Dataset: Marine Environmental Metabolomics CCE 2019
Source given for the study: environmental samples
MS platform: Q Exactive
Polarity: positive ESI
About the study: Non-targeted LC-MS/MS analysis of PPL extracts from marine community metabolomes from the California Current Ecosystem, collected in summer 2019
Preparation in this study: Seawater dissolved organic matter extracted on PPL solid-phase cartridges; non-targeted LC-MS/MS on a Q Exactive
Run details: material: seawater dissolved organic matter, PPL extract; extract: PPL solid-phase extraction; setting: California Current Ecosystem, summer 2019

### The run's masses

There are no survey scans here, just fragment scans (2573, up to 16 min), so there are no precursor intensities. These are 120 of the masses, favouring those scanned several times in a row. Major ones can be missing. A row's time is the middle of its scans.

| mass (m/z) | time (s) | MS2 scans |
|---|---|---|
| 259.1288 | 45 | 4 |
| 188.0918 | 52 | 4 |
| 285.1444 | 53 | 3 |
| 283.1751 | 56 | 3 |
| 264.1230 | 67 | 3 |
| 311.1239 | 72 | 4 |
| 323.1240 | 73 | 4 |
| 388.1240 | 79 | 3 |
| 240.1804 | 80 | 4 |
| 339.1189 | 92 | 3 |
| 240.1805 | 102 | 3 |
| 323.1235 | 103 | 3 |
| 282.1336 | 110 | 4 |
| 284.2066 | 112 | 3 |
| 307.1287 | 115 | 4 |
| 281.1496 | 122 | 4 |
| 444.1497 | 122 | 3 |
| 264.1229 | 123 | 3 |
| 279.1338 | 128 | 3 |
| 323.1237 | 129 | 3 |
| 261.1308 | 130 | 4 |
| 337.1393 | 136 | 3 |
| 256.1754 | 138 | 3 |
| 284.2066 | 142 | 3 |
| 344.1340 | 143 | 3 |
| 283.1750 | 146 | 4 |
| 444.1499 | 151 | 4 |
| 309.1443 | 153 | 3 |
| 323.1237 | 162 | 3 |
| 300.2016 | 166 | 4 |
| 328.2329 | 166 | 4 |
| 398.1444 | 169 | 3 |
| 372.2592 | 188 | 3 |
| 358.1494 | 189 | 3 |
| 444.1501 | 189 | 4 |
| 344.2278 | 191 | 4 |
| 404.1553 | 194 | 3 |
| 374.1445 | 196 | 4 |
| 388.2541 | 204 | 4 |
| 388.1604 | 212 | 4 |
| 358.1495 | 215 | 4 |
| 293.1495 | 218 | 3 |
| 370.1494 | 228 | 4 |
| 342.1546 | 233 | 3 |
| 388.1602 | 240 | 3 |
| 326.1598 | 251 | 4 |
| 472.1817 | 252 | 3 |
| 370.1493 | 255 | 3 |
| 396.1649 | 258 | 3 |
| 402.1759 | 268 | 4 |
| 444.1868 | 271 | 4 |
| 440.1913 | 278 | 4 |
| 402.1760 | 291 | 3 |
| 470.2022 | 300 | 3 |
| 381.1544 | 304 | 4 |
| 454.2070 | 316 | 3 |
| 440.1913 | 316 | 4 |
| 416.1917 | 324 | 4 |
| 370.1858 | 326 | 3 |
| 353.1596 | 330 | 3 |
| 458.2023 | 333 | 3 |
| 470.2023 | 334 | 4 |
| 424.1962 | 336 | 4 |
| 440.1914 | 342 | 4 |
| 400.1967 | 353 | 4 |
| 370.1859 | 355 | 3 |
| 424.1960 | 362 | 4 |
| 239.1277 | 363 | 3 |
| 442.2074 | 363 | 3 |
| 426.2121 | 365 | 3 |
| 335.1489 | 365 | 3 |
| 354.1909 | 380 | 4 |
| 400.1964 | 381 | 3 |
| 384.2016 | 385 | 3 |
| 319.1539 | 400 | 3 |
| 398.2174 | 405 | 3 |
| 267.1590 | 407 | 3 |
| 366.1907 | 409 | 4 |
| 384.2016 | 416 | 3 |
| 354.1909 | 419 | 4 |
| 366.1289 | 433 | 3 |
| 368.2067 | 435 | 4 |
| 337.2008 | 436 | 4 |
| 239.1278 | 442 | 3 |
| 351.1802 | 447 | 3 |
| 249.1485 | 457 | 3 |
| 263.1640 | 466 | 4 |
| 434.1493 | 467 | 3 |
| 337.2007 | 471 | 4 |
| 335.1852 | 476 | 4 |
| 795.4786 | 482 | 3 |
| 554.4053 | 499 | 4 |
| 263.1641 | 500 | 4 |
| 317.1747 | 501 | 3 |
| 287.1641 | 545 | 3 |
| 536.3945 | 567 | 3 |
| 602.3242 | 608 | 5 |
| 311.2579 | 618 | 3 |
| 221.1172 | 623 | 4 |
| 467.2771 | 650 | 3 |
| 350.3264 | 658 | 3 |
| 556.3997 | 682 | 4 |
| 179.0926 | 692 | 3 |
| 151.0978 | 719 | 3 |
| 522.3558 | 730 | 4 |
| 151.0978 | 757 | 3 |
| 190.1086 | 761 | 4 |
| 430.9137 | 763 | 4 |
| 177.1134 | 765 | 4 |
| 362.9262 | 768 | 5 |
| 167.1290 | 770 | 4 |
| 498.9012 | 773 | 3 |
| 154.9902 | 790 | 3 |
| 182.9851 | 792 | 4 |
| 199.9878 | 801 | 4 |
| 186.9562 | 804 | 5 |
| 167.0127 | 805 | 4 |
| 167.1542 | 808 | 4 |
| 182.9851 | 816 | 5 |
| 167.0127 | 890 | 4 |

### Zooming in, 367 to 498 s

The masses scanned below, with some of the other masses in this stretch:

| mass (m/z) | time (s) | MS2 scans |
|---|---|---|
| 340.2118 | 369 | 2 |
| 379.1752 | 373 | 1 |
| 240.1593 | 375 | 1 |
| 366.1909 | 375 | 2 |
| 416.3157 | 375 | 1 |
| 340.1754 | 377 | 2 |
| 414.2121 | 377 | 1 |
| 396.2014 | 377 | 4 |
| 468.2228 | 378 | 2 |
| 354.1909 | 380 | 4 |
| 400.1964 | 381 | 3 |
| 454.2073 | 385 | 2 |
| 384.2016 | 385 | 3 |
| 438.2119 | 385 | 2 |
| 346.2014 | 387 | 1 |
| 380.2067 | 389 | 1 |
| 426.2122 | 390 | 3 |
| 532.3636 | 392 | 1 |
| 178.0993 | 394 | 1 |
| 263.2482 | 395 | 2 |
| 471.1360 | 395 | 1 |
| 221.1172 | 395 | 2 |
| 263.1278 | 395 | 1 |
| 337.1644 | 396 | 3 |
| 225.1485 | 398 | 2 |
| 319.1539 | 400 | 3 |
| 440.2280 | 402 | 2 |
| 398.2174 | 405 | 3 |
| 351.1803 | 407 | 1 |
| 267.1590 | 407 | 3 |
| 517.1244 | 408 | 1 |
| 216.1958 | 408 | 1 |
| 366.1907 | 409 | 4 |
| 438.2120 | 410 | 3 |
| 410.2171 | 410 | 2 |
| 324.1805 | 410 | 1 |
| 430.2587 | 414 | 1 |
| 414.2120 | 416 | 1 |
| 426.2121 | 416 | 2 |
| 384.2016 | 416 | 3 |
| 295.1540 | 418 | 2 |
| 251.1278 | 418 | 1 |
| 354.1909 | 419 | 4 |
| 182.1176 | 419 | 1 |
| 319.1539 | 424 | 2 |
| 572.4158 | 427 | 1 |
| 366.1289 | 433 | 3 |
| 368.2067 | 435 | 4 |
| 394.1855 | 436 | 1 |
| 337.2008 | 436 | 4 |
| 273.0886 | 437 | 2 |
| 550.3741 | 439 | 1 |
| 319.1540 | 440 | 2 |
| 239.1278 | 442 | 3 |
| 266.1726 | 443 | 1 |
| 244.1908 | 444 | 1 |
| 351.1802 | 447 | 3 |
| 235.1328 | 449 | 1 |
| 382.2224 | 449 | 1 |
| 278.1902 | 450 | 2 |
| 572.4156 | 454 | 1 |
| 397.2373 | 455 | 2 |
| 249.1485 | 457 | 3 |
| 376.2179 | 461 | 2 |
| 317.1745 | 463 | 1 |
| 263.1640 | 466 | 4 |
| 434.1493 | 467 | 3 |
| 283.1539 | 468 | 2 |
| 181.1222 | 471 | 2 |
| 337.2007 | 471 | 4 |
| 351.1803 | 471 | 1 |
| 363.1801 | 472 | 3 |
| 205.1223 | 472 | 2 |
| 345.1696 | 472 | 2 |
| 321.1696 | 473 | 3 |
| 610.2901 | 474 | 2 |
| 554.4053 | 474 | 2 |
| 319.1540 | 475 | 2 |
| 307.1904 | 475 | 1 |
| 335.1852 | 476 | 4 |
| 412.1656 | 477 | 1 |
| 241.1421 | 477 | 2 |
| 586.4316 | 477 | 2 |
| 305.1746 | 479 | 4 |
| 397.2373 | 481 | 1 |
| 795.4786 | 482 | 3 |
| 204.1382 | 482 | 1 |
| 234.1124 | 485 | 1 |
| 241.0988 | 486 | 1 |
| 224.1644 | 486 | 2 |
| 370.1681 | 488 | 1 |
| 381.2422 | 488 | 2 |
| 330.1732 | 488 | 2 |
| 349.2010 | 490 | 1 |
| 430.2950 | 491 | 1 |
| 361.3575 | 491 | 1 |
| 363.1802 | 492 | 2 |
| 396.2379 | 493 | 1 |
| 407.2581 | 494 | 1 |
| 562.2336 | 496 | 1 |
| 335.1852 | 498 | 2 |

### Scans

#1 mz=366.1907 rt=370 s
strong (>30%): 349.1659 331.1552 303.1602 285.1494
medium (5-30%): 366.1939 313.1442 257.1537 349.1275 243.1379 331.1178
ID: Ion C19H28NO6+, likely [M+NH4]+ of C19H24O6; structure open.
Assigned peaks:
366.1939: C19H28NO6+ (precursor)
349.1659: C19H25O6+ (NH3 lost)
331.1552: C19H23O5+ (H2O + NH3 lost)
313.1442: C19H21O4+ (2 H2O + NH3 lost)
303.1602: C18H23O4+ (CH5NO2 lost)
285.1494: C18H21O3+
257.1537: C17H21O2+
243.1379: C16H19O2+

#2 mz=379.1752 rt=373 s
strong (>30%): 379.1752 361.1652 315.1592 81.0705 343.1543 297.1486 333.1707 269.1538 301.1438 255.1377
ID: Ion formula C20H27O7+; adduct and structure open.
Assigned peaks:
379.1752: C20H27O7+ (precursor)
361.1652: C20H25O6+ (H2O lost)
343.1543: C20H23O5+ (2 H2O lost)
333.1707: C19H25O5+ (CH2O2 lost)
315.1592: C19H23O4+ (CH2O2 + H2O lost)
301.1438: C18H21O4+ (C2H6O3 lost)
297.1486: C19H21O3+
269.1538: C18H21O2+
255.1377: C17H19O2+
81.0705: C6H9+

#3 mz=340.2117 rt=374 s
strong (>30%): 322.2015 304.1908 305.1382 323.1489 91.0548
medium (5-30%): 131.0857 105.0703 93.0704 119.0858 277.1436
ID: Ion formula C18H30NO5+; adduct and structure open.
Assigned peaks:
322.2015: C18H28NO4+ (H2O lost)
304.1908: C18H26NO3+ (2 H2O lost)
277.1436: C16H21O4+
131.0857: C10H11+
119.0858: C9H11+
105.0703: C8H9+
93.0704: C7H9+
91.0548: C7H7+

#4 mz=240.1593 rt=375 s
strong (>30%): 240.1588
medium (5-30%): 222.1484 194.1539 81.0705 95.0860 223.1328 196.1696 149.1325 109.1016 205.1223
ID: Ion formula C13H22NO3+; adduct and structure open.
Assigned peaks:
240.1588: C13H22NO3+ (precursor)
223.1328: C13H19O3+ (NH3 lost)
222.1484: C13H20NO2+ (H2O lost)
205.1223: C13H17O2+ (H2O + NH3 lost)
196.1696: C12H22NO+ (CO2 lost)
194.1539: C12H20NO+ (CH2O2 lost)
149.1325: C11H17+ (C2H5NO3 lost)
109.1016: C8H13+
95.0860: C7H11+
81.0705: C6H9+

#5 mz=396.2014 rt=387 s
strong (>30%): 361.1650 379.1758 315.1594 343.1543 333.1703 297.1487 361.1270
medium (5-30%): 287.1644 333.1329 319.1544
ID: Ion C20H30NO7+, likely [M+NH4]+ of C20H26O7; structure open.
Assigned peaks:
379.1758: C20H27O7+ (NH3 lost)
361.1650: C20H25O6+ (H2O + NH3 lost)
343.1543: C20H23O5+ (2 H2O + NH3 lost)
333.1703: C19H25O5+ (CH5NO2 lost)
319.1544: C18H23O5+ (C2H7NO2 lost)
315.1594: C19H23O4+
297.1487: C19H21O3+
287.1644: C18H23O3+

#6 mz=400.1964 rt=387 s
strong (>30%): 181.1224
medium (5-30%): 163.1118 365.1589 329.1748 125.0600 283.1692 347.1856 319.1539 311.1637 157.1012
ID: Ion C19H30NO8+, likely [M+NH4]+ of C19H26O8; structure open.
Assigned peaks:
319.1539: C18H23O5+
181.1224: C11H17O2+
163.1118: C11H15O+
157.1012: C12H13+
125.0600: C7H9O2+

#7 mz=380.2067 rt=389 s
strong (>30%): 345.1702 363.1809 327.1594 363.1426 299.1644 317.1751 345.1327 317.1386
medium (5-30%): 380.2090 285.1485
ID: Ion C20H30NO6+, likely [M+NH4]+ of C20H26O6; structure open.
Assigned peaks:
380.2090: C20H30NO6+ (precursor)
363.1809: C20H27O6+ (NH3 lost)
345.1702: C20H25O5+ (H2O + NH3 lost)
327.1594: C20H23O4+ (2 H2O + NH3 lost)
317.1751: C19H25O4+ (CH5NO2 lost)
317.1386: C18H21O5+
299.1644: C19H23O3+
285.1485: C18H21O3+

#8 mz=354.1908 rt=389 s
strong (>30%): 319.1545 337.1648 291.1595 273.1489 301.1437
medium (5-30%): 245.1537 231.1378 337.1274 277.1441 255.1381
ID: Ion C18H28NO6+, likely [M+NH4]+ of C18H24O6; structure open.
Assigned peaks:
337.1648: C18H25O6+ (NH3 lost)
319.1545: C18H23O5+ (H2O + NH3 lost)
301.1437: C18H21O4+ (2 H2O + NH3 lost)
291.1595: C17H23O4+ (CH5NO2 lost)
277.1441: C16H21O4+ (C2H7NO2 lost)
273.1489: C17H21O3+
255.1381: C17H19O2+
245.1537: C16H21O2+
231.1378: C15H19O2+

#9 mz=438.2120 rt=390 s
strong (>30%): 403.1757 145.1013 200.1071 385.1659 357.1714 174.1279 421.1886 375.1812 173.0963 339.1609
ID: Ion formula C22H32NO8+; adduct and structure open.
Assigned peaks:
403.1757: C22H27O7+ (H2O + NH3 lost)
385.1659: C22H25O6+ (2 H2O + NH3 lost)
375.1812: C21H27O6+ (CH5NO2 lost)
357.1714: C21H25O5+
339.1609: C21H23O4+
200.1071: C13H14NO+
174.1279: C12H16N+
173.0963: C12H13O+

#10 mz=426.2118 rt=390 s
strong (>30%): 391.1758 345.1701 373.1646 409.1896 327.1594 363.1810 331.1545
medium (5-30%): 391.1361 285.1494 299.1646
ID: Ion C21H32NO8+, likely [M+NH4]+ of C21H28O8; structure open.
Assigned peaks:
391.1758: C21H27O7+ (H2O + NH3 lost)
373.1646: C21H25O6+ (2 H2O + NH3 lost)
363.1810: C20H27O6+ (CH5NO2 lost)
345.1701: C20H25O5+
331.1545: C19H23O5+
327.1594: C20H23O4+
299.1646: C19H23O3+
285.1494: C18H21O3+

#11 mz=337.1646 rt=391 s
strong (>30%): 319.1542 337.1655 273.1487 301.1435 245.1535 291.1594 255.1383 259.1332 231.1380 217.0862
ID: Ion formula C18H25O6+; adduct and structure open.
Assigned peaks:
337.1655: C18H25O6+ (precursor)
319.1542: C18H23O5+ (H2O lost)
301.1435: C18H21O4+ (2 H2O lost)
291.1594: C17H23O4+ (CH2O2 lost)
273.1487: C17H21O3+ (CH2O2 + H2O lost)
259.1332: C16H19O3+ (C2H6O3 lost)
255.1383: C17H19O2+
245.1535: C16H21O2+ (C2H4O4 lost)
231.1380: C15H19O2+
217.0862: C13H13O3+

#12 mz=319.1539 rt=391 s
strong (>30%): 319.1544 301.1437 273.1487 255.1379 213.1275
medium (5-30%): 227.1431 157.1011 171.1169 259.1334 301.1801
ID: Ion formula C18H23O5+; adduct and structure open. Possibly formed in the source.
Assigned peaks:
319.1544: C18H23O5+ (precursor)
301.1437: C18H21O4+ (H2O lost)
273.1487: C17H21O3+ (CH2O2 lost)
259.1334: C16H19O3+ (C2H4O2 lost)
255.1379: C17H19O2+ (CH2O2 + H2O lost)
227.1431: C16H19O+ (C2H4O4 lost)
213.1275: C15H17O+
171.1169: C13H15+
157.1011: C12H13+

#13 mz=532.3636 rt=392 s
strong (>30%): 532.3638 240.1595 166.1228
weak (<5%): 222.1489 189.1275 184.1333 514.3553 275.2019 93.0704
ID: Best ion formula, uncertain: C31H50NO6+.
Assigned peaks:
532.3638: C31H50NO6+ (precursor)
240.1595: C13H22NO3+
222.1489: C13H20NO2+
166.1228: C10H16NO+

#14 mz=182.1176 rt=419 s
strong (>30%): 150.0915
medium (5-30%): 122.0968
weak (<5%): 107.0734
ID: Ion C10H16NO2+, likely [M+H]+ of C10H15NO2; structure open. Likely class: Pyridines and derivatives.
Assigned peaks:
150.0915: C9H12NO+ (CH4O lost)
122.0968: C8H12N+ (C2H4O2 lost)

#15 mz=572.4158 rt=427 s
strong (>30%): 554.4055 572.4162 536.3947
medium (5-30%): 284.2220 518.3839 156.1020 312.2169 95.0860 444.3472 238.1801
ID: Ion C31H58NO8+, likely [M+H]+ of C31H57NO8; structure open.
Assigned peaks:
572.4162: C31H58NO8+ (precursor)
554.4055: C31H56NO7+ (H2O lost)
536.3947: C31H54NO6+ (2 H2O lost)
518.3839: C31H52NO5+ (3 H2O lost)
444.3472: C28H46NO3+
312.2169: C17H30NO4+
284.2220: C16H30NO3+
238.1801: C14H24NO2+
156.1020: C8H14NO2+
95.0860: C7H11+

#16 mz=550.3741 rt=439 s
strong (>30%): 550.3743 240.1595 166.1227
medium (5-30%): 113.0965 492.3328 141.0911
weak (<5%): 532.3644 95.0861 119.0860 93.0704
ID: Best ion formula, uncertain: C31H52NO7+.
Assigned peaks:
550.3743: C31H52NO7+ (precursor)
532.3644: C31H50NO6+ (H2O lost)
492.3328: C28H46NO6+ (C3H6O lost)
240.1595: C13H22NO3+
166.1227: C10H16NO+
141.0911: C8H13O2+
113.0965: C7H13O+

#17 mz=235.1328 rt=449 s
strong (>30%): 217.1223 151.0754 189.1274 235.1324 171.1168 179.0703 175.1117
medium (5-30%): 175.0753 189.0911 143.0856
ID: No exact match. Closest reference: Terrecyclic Acid, C=C1C(=O)CC2C3CCC(C(=O)O)C12CC3(C)C ([M+H]+ 249.1485), shifted by -14.0157 (-CH2). 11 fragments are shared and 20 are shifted. So [M+H]+ of C14H18O3. Most simply one CH2 fewer (demethylated form or lower homolog), position undetermined. The formula is firmer than the structure.
Assigned peaks:
235.1324: C14H19O3+ (precursor)
217.1223: C14H17O2+ (H2O lost)
189.1274: C13H17O+ (CH2O2 lost)
179.0703: C10H11O3+ (C4H8 lost)
175.1117: C12H15O+ (C2H4O2 lost)
175.0753: C11H11O2+ (C3H8O lost)
171.1168: C13H15+ (CH2O2 + H2O lost)
151.0754: C9H11O2+ (C5H8O lost)
143.0856: C11H11+ (C3H8O3 lost)

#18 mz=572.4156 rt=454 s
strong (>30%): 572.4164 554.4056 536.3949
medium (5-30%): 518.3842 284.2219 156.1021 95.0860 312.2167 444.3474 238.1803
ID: Ion C31H58NO8+, likely [M+H]+ of C31H57NO8; structure open.
Assigned peaks:
572.4164: C31H58NO8+ (precursor)
554.4056: C31H56NO7+ (H2O lost)
536.3949: C31H54NO6+ (2 H2O lost)
518.3842: C31H52NO5+ (3 H2O lost)
444.3474: C28H46NO3+
312.2167: C17H30NO4+
284.2219: C16H30NO3+
238.1803: C14H24NO2+
156.1021: C8H14NO2+
95.0860: C7H11+

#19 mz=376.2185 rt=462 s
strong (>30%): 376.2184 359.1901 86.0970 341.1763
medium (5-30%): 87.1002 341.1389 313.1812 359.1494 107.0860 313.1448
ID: Fragments with one fitting formula: 107.0860 C8H11+, 86.0970 C5H12N+.

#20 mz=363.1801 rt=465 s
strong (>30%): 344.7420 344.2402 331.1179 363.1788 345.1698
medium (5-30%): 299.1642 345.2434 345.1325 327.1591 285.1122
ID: Ion C20H27O6+, likely [M+H]+ of C20H26O6; structure open.
Assigned peaks:
363.1788: C20H27O6+ (precursor)
345.1698: C20H25O5+ (H2O lost)
327.1591: C20H23O4+ (2 H2O lost)
299.1642: C19H23O3+ (CH2O2 + H2O lost)
285.1122: C17H17O4+

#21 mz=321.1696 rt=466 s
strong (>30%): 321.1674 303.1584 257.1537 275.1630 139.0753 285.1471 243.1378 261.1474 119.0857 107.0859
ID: Precursor loses CH2O2 + H2O to 257.1537. Fragments with one fitting formula: 119.0857 C9H11+, 107.0859 C8H11+.

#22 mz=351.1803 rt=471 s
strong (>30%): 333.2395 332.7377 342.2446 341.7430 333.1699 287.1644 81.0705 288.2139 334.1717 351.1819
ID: Ion C19H27O6+, likely [M+H]+ of C19H26O6; structure open.
Assigned peaks:
351.1819: C19H27O6+ (precursor)
333.1699: C19H25O5+ (H2O lost)
287.1644: C18H23O3+ (CH2O2 + H2O lost)
81.0705: C6H9+

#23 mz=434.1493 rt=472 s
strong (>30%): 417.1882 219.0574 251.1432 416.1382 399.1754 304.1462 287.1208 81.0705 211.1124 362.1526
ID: No confident match or formula.

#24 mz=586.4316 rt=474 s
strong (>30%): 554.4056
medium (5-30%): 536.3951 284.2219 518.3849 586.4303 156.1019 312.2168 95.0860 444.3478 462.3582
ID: Ion C32H60NO8+, likely [M+H]+ of C32H59NO8; structure open.
Assigned peaks:
586.4303: C32H60NO8+ (precursor)
554.4056: C31H56NO7+ (CH4O lost)
536.3951: C31H54NO6+
518.3849: C31H52NO5+
312.2168: C17H30NO4+
284.2219: C16H30NO3+
156.1019: C8H14NO2+
95.0860: C7H11+

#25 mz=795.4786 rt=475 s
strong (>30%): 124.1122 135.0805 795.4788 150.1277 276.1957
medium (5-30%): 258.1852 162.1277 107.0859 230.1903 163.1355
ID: Fragments with one fitting formula: 162.1277 C11H16N+, 150.1277 C10H16N+, 135.0805 C9H11O+, 124.1122 C8H14N+, 107.0859 C8H11+.

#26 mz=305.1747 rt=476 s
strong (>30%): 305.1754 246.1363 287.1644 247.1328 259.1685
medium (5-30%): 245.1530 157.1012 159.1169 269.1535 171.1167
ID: Precursor loses H2O to 287.1644, 2 H2O to 269.1535, C2H4O2 to 245.1530, C6H10O4 to 159.1169. Fragments with one fitting formula: 171.1167 C13H15+, 159.1169 C12H15+, 157.1012 C12H13+.

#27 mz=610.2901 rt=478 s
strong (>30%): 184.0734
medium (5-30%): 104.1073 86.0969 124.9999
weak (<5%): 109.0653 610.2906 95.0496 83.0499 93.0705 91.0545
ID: Fragments with one fitting formula: 104.1073 C5H14NO+, 86.0969 C5H12N+.

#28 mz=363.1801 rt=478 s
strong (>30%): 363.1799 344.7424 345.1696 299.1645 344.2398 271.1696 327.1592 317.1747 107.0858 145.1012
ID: Ion C20H27O6+, likely [M+H]+ of C20H26O6; structure open.
Assigned peaks:
363.1799: C20H27O6+ (precursor)
345.1696: C20H25O5+ (H2O lost)
327.1592: C20H23O4+ (2 H2O lost)
317.1747: C19H25O4+ (CH2O2 lost)
299.1645: C19H23O3+ (CH2O2 + H2O lost)
271.1696: C18H23O2+ (C2H4O4 lost)
107.0858: C8H11+

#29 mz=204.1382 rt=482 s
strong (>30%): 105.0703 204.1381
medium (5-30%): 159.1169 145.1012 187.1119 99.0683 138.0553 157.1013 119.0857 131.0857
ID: Ion formula C13H18NO+; adduct and structure open.
Assigned peaks:
204.1381: C13H18NO+ (precursor)
187.1119: C13H15O+ (NH3 lost)
159.1169: C12H15+ (CH3NO lost)
157.1013: C12H13+ (CH5NO lost)
131.0857: C10H11+ (C3H7NO lost)
119.0857: C9H11+ (C4H7NO lost)
105.0703: C8H9+ (C5H9NO lost)

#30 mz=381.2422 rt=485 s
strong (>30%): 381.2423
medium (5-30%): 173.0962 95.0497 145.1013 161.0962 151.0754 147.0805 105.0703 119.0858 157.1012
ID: Ion formula C25H33O3+; adduct and structure open.
Assigned peaks:
381.2423: C25H33O3+ (precursor)
173.0962: C12H13O+
161.0962: C11H13O+
157.1012: C12H13+
151.0754: C9H11O2+
147.0805: C10H11O+
119.0858: C9H11+
105.0703: C8H9+
95.0497: C6H7O+

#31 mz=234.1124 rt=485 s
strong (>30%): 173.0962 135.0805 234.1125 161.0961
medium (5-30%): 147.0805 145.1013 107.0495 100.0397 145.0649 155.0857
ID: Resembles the [M+H]+ spectrum of Metaxalone (Cc1cc(C)cc(OCC2CNC(=O)O2)c1, m/z 222.1125); the precursor differs by +C. 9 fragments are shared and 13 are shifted. So [M+H]+ of C13H15NO3. The link is tentative.
Assigned peaks:
234.1125: C13H16NO3+ (precursor)
173.0962: C12H13O+ (CH3NO2 lost)
161.0961: C11H13O+ (C2H3NO2 lost)
155.0857: C12H11+ (CH5NO3 lost)
147.0805: C10H11O+ (C3H5NO2 lost)
145.0649: C10H9O+ (C3H7NO2 lost)
135.0805: C9H11O+ (C4H5NO2 lost)
107.0495: C7H7O+
100.0397: C4H6NO2+

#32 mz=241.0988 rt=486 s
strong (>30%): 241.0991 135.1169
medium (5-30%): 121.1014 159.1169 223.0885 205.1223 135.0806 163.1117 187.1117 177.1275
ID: Ion formula C13H18ClO2+; adduct and structure open.
Assigned peaks:
241.0991: C13H18ClO2+ (precursor)
223.0885: C13H16ClO+ (H2O lost)
205.1223: C13H17O2+ (HCl lost)
187.1117: C13H15O+
177.1275: C12H17O+ (CHClO lost)
163.1117: C11H15O+ (C2H3ClO lost)
159.1169: C12H15+ (CH3ClO2 lost)
135.1169: C10H15+
135.0806: C9H11O+
121.1014: C9H13+

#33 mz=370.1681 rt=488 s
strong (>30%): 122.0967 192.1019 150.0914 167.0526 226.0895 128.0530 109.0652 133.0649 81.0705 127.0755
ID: Ion C18H28NO5S+, likely [M+H]+ of C18H27NO5S; structure open.
Assigned peaks:
226.0895: C11H16NO2S+
192.1019: C11H14NO2+
167.0526: C9H11OS+
150.0914: C9H12NO+
133.0649: C9H9O+
128.0530: C6H10NS+
127.0755: C7H11O2+
122.0967: C8H12N+
109.0652: C7H9O+
81.0705: C6H9+

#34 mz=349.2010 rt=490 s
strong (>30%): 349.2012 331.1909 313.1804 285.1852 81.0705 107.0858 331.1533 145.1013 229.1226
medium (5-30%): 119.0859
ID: Ion formula C20H29O5+; adduct and structure open.
Assigned peaks:
349.2012: C20H29O5+ (precursor)
331.1909: C20H27O4+ (H2O lost)
313.1804: C20H25O3+ (2 H2O lost)
285.1852: C19H25O2+ (CH2O2 + H2O lost)
229.1226: C15H17O2+
119.0859: C9H11+
107.0858: C8H11+
81.0705: C6H9+

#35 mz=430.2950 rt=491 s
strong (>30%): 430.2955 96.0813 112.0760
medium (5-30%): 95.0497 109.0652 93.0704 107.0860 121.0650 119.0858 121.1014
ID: Ion formula C26H40NO4+; adduct and structure open.
Assigned peaks:
430.2955: C26H40NO4+ (precursor)
121.1014: C9H13+
121.0650: C8H9O+
119.0858: C9H11+
112.0760: C6H10NO+
109.0652: C7H9O+
107.0860: C8H11+
96.0813: C6H10N+
95.0497: C6H7O+
93.0704: C7H9+

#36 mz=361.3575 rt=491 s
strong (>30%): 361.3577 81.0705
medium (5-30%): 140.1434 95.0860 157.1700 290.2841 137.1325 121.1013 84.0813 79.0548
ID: Ion C24H45N2+, likely [M+H]+ of C24H44N2; structure open.
Assigned peaks:
361.3577: C24H45N2+ (precursor)
290.2841: C20H36N+ (C4H9N lost)
157.1700: C9H21N2+
140.1434: C9H18N+
137.1325: C10H17+
121.1013: C9H13+
95.0860: C7H11+
84.0813: C5H10N+
81.0705: C6H9+
79.0548: C6H7+
Structure candidates for C24H44N2 [M+H]+, most likely first:
CC(C)=CCCC(C)=CCCC(C)=CCN(CC=C(C)C)CCCCN (in silico) 21%
something else 79%

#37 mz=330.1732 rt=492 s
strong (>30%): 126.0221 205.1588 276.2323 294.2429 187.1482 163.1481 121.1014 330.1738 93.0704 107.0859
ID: Tentatively the lipid FA 14:3 amide of taurine (C16H27NO4S, [M+H]+).
Assigned peaks:
330.1738: C16H28NO4S+ (precursor)
205.1588: C14H21O+
187.1482: C14H19+
163.1481: C12H19+
126.0221: C2H8NO3S+
121.1014: C9H13+
107.0859: C8H11+
93.0704: C7H9+

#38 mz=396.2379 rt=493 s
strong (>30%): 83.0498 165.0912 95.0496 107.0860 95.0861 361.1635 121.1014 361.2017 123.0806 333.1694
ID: Ion formula C21H34NO6+; adduct and structure open.
Assigned peaks:
361.2017: C21H29O5+ (H2O + NH3 lost)
165.0912: C10H13O2+
123.0806: C8H11O+
121.1014: C9H13+
107.0860: C8H11+
95.0861: C7H11+
95.0496: C6H7O+
83.0498: C5H7O+

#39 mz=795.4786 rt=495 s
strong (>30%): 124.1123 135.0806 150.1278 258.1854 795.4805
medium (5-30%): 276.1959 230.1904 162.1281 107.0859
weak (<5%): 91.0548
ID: Fragments with one fitting formula: 162.1281 C11H16N+, 150.1278 C10H16N+, 135.0806 C9H11O+, 124.1123 C8H14N+, 107.0859 C8H11+.

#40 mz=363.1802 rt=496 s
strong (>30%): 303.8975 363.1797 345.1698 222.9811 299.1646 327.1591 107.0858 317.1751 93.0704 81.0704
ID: Ion C20H27O6+, likely [M+H]+ of C20H26O6; structure open.
Assigned peaks:
363.1797: C20H27O6+ (precursor)
345.1698: C20H25O5+ (H2O lost)
327.1591: C20H23O4+ (2 H2O lost)
317.1751: C19H25O4+ (CH2O2 lost)
299.1646: C19H23O3+ (CH2O2 + H2O lost)
107.0858: C8H11+
93.0704: C7H9+
81.0704: C6H9+

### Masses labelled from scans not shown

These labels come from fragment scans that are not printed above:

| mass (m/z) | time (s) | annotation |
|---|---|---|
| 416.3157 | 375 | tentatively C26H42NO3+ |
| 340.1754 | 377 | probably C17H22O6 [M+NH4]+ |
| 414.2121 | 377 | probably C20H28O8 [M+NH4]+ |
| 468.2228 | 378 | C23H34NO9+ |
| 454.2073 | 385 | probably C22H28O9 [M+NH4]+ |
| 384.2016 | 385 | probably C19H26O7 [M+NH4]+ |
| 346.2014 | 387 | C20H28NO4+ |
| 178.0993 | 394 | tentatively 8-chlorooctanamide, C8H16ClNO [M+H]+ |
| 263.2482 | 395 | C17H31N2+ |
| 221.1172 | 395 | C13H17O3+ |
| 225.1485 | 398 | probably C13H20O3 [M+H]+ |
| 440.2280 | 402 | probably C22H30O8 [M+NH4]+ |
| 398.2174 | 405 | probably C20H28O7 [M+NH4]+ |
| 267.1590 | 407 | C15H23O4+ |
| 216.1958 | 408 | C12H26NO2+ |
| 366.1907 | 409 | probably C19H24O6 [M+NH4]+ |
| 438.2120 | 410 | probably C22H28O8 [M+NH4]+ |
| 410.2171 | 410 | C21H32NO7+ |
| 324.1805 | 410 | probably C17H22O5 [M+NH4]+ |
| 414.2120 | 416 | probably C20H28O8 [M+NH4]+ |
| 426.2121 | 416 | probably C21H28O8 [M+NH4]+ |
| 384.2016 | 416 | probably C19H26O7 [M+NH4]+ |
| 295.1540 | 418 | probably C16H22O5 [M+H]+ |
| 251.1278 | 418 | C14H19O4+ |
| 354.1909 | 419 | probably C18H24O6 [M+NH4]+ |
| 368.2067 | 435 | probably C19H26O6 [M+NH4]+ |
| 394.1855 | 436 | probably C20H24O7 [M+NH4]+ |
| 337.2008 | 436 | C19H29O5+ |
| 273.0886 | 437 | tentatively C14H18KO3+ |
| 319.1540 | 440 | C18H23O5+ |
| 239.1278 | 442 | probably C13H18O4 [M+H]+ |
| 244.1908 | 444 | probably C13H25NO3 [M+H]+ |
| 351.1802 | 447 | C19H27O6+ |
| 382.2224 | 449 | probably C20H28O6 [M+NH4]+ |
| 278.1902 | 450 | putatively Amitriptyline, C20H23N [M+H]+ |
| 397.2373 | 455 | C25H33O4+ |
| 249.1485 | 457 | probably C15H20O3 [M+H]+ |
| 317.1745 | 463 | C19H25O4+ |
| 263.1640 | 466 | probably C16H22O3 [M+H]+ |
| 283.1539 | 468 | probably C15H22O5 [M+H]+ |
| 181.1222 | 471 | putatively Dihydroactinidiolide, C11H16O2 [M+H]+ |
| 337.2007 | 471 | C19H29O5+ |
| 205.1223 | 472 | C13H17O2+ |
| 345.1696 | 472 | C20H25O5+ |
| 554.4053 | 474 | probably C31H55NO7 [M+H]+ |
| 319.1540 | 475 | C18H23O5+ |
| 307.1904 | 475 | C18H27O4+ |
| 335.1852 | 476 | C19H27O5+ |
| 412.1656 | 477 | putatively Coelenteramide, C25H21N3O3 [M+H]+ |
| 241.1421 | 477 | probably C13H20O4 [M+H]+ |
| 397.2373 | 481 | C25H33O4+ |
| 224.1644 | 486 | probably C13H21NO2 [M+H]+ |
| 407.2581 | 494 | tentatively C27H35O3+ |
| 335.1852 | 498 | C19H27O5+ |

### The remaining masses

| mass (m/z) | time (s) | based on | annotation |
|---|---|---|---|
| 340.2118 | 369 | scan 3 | C18H30NO5+ |
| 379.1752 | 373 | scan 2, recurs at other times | C20H27O7+ (perhaps background, or a peak's tail) |
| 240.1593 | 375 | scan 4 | C13H22NO3+ |
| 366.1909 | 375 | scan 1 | probably C19H24O6 [M+NH4]+ |
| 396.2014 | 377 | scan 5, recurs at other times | probably C20H26O7 [M+NH4]+ (perhaps background, or a peak's tail) |
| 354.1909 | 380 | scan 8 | probably C18H24O6 [M+NH4]+ |
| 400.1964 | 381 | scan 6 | probably C19H26O8 [M+NH4]+ |
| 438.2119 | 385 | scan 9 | C22H32NO8+ |
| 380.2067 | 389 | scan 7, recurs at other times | probably C20H26O6 [M+NH4]+ (perhaps background, or a peak's tail) |
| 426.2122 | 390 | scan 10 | probably C21H28O8 [M+NH4]+ |
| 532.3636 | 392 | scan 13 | tentatively C31H50NO6+ |
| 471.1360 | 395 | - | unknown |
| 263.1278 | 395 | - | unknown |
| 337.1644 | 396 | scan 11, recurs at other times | C18H25O6+ (perhaps background, or a peak's tail) |
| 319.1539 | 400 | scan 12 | C18H23O5+ |
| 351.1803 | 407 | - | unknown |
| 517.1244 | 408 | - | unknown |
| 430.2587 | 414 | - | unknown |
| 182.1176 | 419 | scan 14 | probably C10H15NO2 [M+H]+ |
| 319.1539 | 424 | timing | probably [M+H-H2O]+ of the molecule that gives 354.1909 (C18H24O6) |
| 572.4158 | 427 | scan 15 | probably C31H57NO8 [M+H]+ |
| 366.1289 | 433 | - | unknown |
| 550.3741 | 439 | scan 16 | tentatively C31H52NO7+ |
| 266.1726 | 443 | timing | probably [M+Na]+ of the molecule that gives 244.1908 (C13H25NO3) |
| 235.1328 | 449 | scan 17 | probably C14H18O3 [M+H]+ |
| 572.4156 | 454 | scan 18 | probably C31H57NO8 [M+H]+ |
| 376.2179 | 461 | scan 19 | unknown |
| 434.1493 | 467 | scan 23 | unknown |
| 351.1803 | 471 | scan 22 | probably C19H26O6 [M+H]+ |
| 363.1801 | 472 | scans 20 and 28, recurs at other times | probably C20H26O6 [M+H]+ (perhaps background, or a peak's tail) |
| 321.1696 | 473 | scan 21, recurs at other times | unknown (perhaps background, or a peak's tail) |
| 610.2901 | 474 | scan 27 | unknown |
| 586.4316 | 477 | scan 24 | probably C32H59NO8 [M+H]+ |
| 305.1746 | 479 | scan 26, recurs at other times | unknown (perhaps background, or a peak's tail) |
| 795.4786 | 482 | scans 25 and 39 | unknown |
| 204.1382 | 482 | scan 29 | C13H18NO+ |
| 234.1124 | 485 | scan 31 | probably C13H15NO3 [M+H]+ |
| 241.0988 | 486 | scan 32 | C13H18ClO2+ |
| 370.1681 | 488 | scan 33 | probably C18H27NO5S [M+H]+ |
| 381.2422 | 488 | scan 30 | C25H33O3+ |
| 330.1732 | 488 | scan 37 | tentatively FA 14:3 amide of taurine, C16H27NO4S [M+H]+ |
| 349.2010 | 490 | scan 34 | C20H29O5+ |
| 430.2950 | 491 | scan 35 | C26H40NO4+ |
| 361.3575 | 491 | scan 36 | probably C24H44N2 [M+H]+ |
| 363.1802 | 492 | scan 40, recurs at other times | probably C20H26O6 [M+H]+ (perhaps background, or a peak's tail) |
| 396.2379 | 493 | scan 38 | C21H34NO6+ |
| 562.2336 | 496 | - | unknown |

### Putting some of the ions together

- At 419 s, 2 masses probably come from one molecule, C18H24O6: 354.1909 [M+NH4]+ and 319.1539 [M+H-H2O]+.
- At 444 s, 2 masses probably come from one molecule, C13H25NO3: 244.1908 [M+H]+ and 266.1726 [M+Na]+.